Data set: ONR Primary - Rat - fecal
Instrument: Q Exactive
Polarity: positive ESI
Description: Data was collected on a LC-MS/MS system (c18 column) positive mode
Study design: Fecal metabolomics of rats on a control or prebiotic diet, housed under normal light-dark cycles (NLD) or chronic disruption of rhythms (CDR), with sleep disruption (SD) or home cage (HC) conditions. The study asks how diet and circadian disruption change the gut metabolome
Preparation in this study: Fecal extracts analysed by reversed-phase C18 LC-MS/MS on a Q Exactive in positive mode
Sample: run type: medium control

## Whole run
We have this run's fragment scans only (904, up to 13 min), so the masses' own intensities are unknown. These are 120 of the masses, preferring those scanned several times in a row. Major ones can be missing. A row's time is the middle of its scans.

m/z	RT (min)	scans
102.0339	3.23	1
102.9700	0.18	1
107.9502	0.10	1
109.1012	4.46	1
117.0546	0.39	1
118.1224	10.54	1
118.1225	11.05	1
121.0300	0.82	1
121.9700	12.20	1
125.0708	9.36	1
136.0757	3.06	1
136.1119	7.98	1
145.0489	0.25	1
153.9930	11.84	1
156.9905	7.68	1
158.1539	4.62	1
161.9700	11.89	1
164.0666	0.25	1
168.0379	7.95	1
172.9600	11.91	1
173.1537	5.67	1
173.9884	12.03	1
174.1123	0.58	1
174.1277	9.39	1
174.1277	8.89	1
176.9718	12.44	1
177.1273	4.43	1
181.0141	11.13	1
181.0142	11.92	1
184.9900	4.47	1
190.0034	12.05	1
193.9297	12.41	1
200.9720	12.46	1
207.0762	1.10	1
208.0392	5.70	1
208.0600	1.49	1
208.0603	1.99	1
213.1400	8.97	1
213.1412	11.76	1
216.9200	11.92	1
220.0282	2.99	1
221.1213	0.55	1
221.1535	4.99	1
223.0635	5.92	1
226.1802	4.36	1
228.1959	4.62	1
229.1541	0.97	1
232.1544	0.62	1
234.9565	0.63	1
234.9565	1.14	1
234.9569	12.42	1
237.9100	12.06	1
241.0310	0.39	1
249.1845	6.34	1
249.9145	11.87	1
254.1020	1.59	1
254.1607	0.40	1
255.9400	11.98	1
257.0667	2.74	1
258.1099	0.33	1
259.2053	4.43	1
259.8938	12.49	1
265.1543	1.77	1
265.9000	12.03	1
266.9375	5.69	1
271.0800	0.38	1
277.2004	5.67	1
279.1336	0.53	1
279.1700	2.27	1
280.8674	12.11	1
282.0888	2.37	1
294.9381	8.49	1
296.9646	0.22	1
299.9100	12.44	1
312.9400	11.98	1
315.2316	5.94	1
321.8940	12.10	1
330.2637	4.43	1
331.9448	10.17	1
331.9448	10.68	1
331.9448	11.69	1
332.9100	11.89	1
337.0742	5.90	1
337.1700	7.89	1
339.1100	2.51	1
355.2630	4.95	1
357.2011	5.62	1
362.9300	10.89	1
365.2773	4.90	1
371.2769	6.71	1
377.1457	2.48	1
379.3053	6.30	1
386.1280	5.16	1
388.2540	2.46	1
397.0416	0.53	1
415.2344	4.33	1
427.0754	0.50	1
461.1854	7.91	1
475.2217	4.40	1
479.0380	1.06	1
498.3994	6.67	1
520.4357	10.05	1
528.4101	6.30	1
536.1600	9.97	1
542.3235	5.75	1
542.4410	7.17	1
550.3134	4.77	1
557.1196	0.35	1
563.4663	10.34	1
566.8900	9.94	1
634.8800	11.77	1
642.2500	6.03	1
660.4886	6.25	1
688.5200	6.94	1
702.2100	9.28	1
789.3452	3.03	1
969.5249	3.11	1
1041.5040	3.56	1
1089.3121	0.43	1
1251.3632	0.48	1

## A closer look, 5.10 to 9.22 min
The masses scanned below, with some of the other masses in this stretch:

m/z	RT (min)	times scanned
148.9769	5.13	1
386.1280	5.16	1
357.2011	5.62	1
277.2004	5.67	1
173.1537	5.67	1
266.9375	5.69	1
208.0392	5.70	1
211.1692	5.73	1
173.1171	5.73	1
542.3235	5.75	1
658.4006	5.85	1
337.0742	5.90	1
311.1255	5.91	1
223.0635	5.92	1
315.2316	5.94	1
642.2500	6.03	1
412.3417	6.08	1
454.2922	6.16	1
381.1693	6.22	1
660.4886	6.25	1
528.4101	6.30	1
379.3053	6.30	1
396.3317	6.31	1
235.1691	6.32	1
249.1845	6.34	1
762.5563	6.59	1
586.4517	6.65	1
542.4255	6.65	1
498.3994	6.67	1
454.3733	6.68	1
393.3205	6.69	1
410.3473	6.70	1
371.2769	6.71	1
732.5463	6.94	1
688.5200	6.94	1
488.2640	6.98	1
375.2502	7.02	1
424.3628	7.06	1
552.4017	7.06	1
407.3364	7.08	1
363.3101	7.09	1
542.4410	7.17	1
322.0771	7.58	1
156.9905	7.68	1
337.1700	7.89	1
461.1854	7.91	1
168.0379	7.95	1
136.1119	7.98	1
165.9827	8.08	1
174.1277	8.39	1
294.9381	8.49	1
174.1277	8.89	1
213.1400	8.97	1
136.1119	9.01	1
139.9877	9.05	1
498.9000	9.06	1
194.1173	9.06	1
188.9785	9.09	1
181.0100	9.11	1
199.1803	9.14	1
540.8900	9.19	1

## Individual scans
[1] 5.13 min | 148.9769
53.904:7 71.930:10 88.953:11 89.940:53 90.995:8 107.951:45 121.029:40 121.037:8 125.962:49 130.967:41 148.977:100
Likely inorganic or metal-containing ion.

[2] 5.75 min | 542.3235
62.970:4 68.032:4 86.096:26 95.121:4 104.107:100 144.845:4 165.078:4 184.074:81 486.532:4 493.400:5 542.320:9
Fragments are those of a lysophosphatidylcholine. Mass fits LPC 20:5, C28H48NO7P, as [M+H]+.
Peak formulas, by exact mass: 86.096 C5H12N+ | 104.107 C5H14NO+ | 184.074 C5H15NO4P+ | 542.320 C28H49NO7P+ precursor

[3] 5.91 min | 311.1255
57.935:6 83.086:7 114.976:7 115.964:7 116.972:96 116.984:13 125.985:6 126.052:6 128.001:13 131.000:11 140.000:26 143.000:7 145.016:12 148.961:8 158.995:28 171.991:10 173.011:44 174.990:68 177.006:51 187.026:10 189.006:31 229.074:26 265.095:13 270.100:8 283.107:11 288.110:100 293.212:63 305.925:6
Tentative composition C17H20NaO4+. Another ion of the same compound would help confirm this. Much of the strong signal is not assigned to this ion.

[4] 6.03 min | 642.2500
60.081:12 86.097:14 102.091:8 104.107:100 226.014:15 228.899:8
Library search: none. No formula scored well. Small ions: 104.107 C5H14NO+, 102.091 C5H12NO+, 86.097 C5H12N+, 60.081 C3H10N+.

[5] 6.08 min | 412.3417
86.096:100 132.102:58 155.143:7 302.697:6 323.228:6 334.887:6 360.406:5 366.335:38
The ion is C24H46NO4+. Class: Carboxylic acids and derivatives.
Peak formulas, by exact mass: 86.096 C5H12N+ | 132.102 C6H14NO2+ | 155.143 C10H19O+

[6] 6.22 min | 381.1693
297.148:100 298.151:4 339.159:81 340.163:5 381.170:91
Tentative composition C23H25O5+.
Peak formulas, by exact mass: 297.148 C19H21O3+ (C4H4O2 lost) | 339.159 C21H23O4+ (C2H2O lost) | 381.170 C23H25O5+ precursor
Possible structures for C23H24O5 [M+H]+ (probability): CCC1=C(c2ccc(OC(C)=O)cc2)C(C)(C)Oc2cc(OC(C)=O)ccc21 14% | CC(=O)Oc1c(OC(C)=O)c2c(C)coc2c2ccc3c(c12)CCCC3(C)C 11% | [4-(7-acetyloxy-2-butyl-2H-chromen-3-yl)phenyl] acetate, CCCCC1Oc2cc(OC(C)=O)ccc2C=C1c1ccc(OC(C)=O)cc1 5% | other 70%

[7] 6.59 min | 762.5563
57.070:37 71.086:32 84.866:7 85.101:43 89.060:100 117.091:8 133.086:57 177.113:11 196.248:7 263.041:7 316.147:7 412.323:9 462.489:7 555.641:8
Likely formula C37H76O14 ([M+NH4]+, ion C37H80NO14+). Class: Organooxygen compounds.
Peak formulas, by exact mass: 57.070 C4H9+ | 71.086 C5H11+ | 85.101 C6H13+ | 89.060 C4H9O2+ | 117.091 C6H13O2+ | 133.086 C6H13O3+ | 177.113 C8H17O4+ | 263.041 C9H11O9+
Possible structures for C37H76O14 [M+NH4]+ (probability): CCCCCCCCCCCOCCOCCOCCOCCOCCOCCOCCOCCOCCOCCOCCOCCOCCO 48% | other 52%

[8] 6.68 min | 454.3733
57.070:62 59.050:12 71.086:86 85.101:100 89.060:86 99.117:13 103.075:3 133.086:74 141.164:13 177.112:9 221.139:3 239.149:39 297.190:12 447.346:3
Likely formula C23H48O7 ([M+NH4]+, ion C23H52NO7+). Class: Organooxygen compounds.
Peak formulas, by exact mass: 57.070 C4H9+ | 59.050 C3H7O+ | 71.086 C5H11+ | 85.101 C6H13+ | 89.060 C4H9O2+ | 99.117 C7H15+ | 133.086 C6H13O3+ | 141.164 C10H21+ | 177.112 C8H17O4+ | 239.149 C10H23O6+ | 297.190 C13H29O7+
Possible structures for C23H48O7 [M+NH4]+ (probability): CCCCCCCCCCOCC(C)OCCOCCOCCOCCOCCO (in silico) 17% | other 83%

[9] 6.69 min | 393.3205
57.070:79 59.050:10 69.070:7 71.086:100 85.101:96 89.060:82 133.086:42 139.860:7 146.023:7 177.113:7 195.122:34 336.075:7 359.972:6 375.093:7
[M+H]+ of C21H44O6; a weak lead is 2-[2-[2-[2-(2-undecoxyethoxy)ethoxy]ethoxy]ethoxy]ethanol, CCCCCCCCCCCOCCOCCOCCOCCOCCO or something close to it. Class: Organooxygen compounds.
Peak formulas, by exact mass: 57.070 C4H9+ | 59.050 C3H7O+ | 69.070 C5H9+ | 71.086 C5H11+ | 85.101 C6H13+ | 195.122 C8H19O5+

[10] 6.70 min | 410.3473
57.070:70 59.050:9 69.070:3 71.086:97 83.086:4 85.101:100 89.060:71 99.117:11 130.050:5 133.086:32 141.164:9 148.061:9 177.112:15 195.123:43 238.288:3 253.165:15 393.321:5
Appears at about the same time as scan 9, and together they fit one molecule, C21H44O6, as [M+H]+ there and [M+NH4]+ here. The ion is then C21H48NO6+.
Peak formulas, by exact mass: 57.070 C4H9+ | 59.050 C3H7O+ | 71.086 C5H11+ | 85.101 C6H13+ | 99.117 C7H15+ | 141.164 C10H21+ | 195.123 C8H19O5+ | 253.165 C11H25O6+ | 393.321 C21H45O6+ (NH3 lost)
Possible structures for C21H44O6 [M+NH4]+ (probability): CCCCCCCCCCOCC(C)OCCOCCOCCOCCO (in silico) 9% | CCCCCCCCCCOCCCOCCOCCOCCOCCO (in silico) 5% | other 86%

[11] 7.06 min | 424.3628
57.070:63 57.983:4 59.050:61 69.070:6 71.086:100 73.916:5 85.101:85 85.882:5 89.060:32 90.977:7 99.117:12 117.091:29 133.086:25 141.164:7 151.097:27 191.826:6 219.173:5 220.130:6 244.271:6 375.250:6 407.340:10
Likely formula C22H46O6 ([M+NH4]+, ion C22H50NO6+). Class: Organooxygen compounds.
Peak formulas, by exact mass: 57.070 C4H9+ | 59.050 C3H7O+ | 69.070 C5H9+ | 71.086 C5H11+ | 85.101 C6H13+ | 99.117 C7H15+ | 117.091 C6H13O2+ | 141.164 C10H21+ | 151.097 C6H15O4+

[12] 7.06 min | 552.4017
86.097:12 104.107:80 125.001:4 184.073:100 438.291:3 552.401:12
lysophosphatidylcholine; LPC 20:0; C28H58NO7P; [M+H]+. Branching and the place of the chain on the backbone are not determined.
Peak formulas, by exact mass: 86.097 C5H12N+ | 104.107 C5H14NO+ | 125.001 C2H6O4P+ | 184.073 C5H15NO4P+ | 552.401 C28H59NO7P+ precursor

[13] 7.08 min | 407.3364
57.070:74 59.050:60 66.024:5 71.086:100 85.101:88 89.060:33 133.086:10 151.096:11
Comes out with scan 11, and together they fit one molecule, C22H46O6, as [M+NH4]+ there and [M+H]+ here. So this ion is probably C22H47O6+.
Peak formulas, by exact mass: 57.070 C4H9+ | 59.050 C3H7O+ | 71.086 C5H11+ | 85.101 C6H13+ | 151.096 C6H15O4+
Possible structures for C22H46O6 [M+H]+ (probability): CCCCCCCCCCOCC(C)OCC(C)OCCOCCOCCO (in silico) 15% | other 85%

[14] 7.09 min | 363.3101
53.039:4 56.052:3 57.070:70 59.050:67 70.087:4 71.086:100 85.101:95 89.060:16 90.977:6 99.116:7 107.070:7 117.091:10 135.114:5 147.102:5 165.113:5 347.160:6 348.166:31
Likely formula C20H42O5 ([M+H]+, ion C20H43O5+). Class: Organooxygen compounds.
Peak formulas, by exact mass: 57.070 C4H9+ | 59.050 C3H7O+ | 71.086 C5H11+ | 85.101 C6H13+ | 99.116 C7H15+ | 107.070 C4H11O3+ | 117.091 C6H13O2+ | 147.102 C7H15O3+
Possible structures for C20H42O5 [M+H]+ (probability): CCCCCCCCCCOCC(C)OCC(C)OCCOCCO (in silico) 15% | other 85%

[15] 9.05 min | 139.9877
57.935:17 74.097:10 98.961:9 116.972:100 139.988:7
Likely inorganic or metal-containing ion. This scan alone may not settle the call.

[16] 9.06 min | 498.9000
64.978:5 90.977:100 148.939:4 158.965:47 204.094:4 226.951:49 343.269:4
Likely salt cluster ion.

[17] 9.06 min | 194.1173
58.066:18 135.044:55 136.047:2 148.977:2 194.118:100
[M]+ of C11H16NO2; a weak lead is (4-carboxyphenyl)methyl-trimethylazanium, C[N+](C)(C)Cc1ccc(C(=O)O)cc1 or something close to it.
Peak formulas, by exact mass: 58.066 C3H8N+ | 135.044 C8H7O2+ (C3H9N lost) | 194.118 C11H16NO2+ precursor
Possible structures for C11H16NO2 [M]+ (probability): (4-carboxyphenyl)methyl-trimethylazanium, C[N+](C)(C)Cc1ccc(C(=O)O)cc1 35% | (3-carboxyphenyl)methyl-trimethylazanium, C[N+](C)(C)Cc1cccc(C(=O)O)c1 6% | other 59%

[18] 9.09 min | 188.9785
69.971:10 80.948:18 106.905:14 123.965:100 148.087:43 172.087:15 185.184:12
Likely inorganic or metal-containing ion.

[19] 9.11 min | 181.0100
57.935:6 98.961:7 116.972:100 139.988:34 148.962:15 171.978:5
Likely inorganic or metal-containing ion.

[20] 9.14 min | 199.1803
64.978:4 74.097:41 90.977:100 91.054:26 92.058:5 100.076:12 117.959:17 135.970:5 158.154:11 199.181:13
Tentative composition C11H23N2O+. Much of the strong signal is not assigned to this ion.

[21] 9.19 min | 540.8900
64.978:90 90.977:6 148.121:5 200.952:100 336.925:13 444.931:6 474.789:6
Likely inorganic or metal-containing ion.

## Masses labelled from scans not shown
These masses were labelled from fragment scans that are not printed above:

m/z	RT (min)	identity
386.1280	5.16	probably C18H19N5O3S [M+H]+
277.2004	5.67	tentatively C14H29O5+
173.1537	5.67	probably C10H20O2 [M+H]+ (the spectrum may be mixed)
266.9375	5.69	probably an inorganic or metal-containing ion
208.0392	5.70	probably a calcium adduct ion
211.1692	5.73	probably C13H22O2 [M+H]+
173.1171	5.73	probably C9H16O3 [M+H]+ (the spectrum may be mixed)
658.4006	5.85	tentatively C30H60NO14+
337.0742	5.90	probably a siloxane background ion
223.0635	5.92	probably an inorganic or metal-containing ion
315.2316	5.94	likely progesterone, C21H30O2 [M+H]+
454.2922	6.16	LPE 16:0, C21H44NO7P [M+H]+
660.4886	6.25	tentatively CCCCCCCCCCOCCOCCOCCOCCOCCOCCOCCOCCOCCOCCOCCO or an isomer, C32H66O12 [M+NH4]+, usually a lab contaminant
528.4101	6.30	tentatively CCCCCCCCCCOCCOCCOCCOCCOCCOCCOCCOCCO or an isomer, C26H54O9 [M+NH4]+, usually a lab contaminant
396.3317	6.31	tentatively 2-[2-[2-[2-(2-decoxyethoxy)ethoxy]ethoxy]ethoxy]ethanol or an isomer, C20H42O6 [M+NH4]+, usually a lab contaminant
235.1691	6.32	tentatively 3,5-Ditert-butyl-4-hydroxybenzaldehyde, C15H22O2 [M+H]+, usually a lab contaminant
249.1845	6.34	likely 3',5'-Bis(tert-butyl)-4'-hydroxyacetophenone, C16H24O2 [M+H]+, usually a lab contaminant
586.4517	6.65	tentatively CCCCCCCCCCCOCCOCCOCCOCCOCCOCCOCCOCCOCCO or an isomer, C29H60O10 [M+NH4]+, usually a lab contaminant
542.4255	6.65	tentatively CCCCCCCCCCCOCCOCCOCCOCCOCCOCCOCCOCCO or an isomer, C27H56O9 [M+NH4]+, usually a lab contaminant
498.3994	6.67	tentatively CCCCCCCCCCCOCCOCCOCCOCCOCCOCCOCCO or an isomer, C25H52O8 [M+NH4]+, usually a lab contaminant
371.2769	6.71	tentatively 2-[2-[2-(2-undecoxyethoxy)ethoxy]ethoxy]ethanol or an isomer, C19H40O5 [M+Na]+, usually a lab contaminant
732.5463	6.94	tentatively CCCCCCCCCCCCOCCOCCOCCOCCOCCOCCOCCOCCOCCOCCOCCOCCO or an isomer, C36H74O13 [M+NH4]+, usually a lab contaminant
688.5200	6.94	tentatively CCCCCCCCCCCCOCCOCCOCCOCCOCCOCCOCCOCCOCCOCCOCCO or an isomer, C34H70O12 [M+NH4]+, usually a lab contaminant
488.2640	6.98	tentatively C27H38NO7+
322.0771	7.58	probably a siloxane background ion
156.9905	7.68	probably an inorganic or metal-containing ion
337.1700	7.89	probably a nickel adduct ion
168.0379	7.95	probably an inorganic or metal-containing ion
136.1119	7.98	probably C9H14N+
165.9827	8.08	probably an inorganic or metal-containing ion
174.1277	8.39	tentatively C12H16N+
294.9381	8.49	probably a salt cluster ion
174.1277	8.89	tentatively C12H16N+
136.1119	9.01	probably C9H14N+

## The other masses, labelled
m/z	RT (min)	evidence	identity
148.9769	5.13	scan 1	probably an inorganic or metal-containing ion
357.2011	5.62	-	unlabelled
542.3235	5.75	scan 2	LPC 20:5, C28H48NO7P [M+H]+
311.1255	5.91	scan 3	tentatively C17H20NaO4+ (the spectrum may be mixed)
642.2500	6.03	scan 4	unlabelled
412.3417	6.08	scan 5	C24H46NO4+
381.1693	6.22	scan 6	tentatively C23H25O5+
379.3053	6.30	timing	probably [M+H]+ of the molecule that gives 396.3317 (C20H42O6), usually a lab contaminant
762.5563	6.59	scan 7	probably C37H76O14 [M+NH4]+
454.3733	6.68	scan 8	probably C23H48O7 [M+NH4]+, in a PEG-type series, so probably a contaminant
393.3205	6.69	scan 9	tentatively 2-[2-[2-[2-(2-undecoxyethoxy)ethoxy]ethoxy]ethoxy]ethanol or an isomer, C21H44O6 [M+H]+, usually a lab contaminant
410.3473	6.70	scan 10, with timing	probably [M+NH4]+ of the molecule that gives 393.3205 (C21H44O6), usually a lab contaminant
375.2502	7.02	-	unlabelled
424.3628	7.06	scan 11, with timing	probably [M+NH4]+ of the molecule that gives 407.3364 (C22H46O6)
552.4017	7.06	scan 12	LPC 20:0, C28H58NO7P [M+H]+
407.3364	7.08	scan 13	probably C22H46O6 [M+H]+
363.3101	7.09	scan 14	probably C20H42O5 [M+H]+
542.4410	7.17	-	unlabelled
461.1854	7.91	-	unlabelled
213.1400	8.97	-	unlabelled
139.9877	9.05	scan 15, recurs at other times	probably an inorganic or metal-containing ion (perhaps background, or a peak's tail)
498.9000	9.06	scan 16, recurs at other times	probably a salt cluster ion (perhaps background, or a peak's tail)
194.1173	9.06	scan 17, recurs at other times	tentatively (4-carboxyphenyl)methyl-trimethylazanium or an isomer, C11H16NO2 [M]+, usually a lab contaminant (perhaps background, or a peak's tail)
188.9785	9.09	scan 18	probably an inorganic or metal-containing ion
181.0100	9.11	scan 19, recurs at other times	probably an inorganic or metal-containing ion (perhaps background, or a peak's tail)
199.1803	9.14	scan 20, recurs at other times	tentatively C11H23N2O+ (the spectrum may be mixed) (perhaps background, or a peak's tail)
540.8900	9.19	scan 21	probably an inorganic or metal-containing ion

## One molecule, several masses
- At 6.31 min, 2 masses probably come from one molecule, tentatively 2-[2-[2-[2-(2-decoxyethoxy)ethoxy]ethoxy]ethoxy]ethanol or an isomer (C20H42O6), usually a lab contaminant: 396.3317 [M+NH4]+ and 379.3053 [M+H]+.
- At 6.69 min, 2 masses probably come from one molecule, tentatively 2-[2-[2-[2-(2-undecoxyethoxy)ethoxy]ethoxy]ethoxy]ethanol or an isomer (C21H44O6), usually a lab contaminant: 393.3205 [M+H]+ and 410.3473 [M+NH4]+.
- At 7.08 min, 2 masses probably come from one molecule, C22H46O6: 407.3364 [M+H]+ and 424.3628 [M+NH4]+.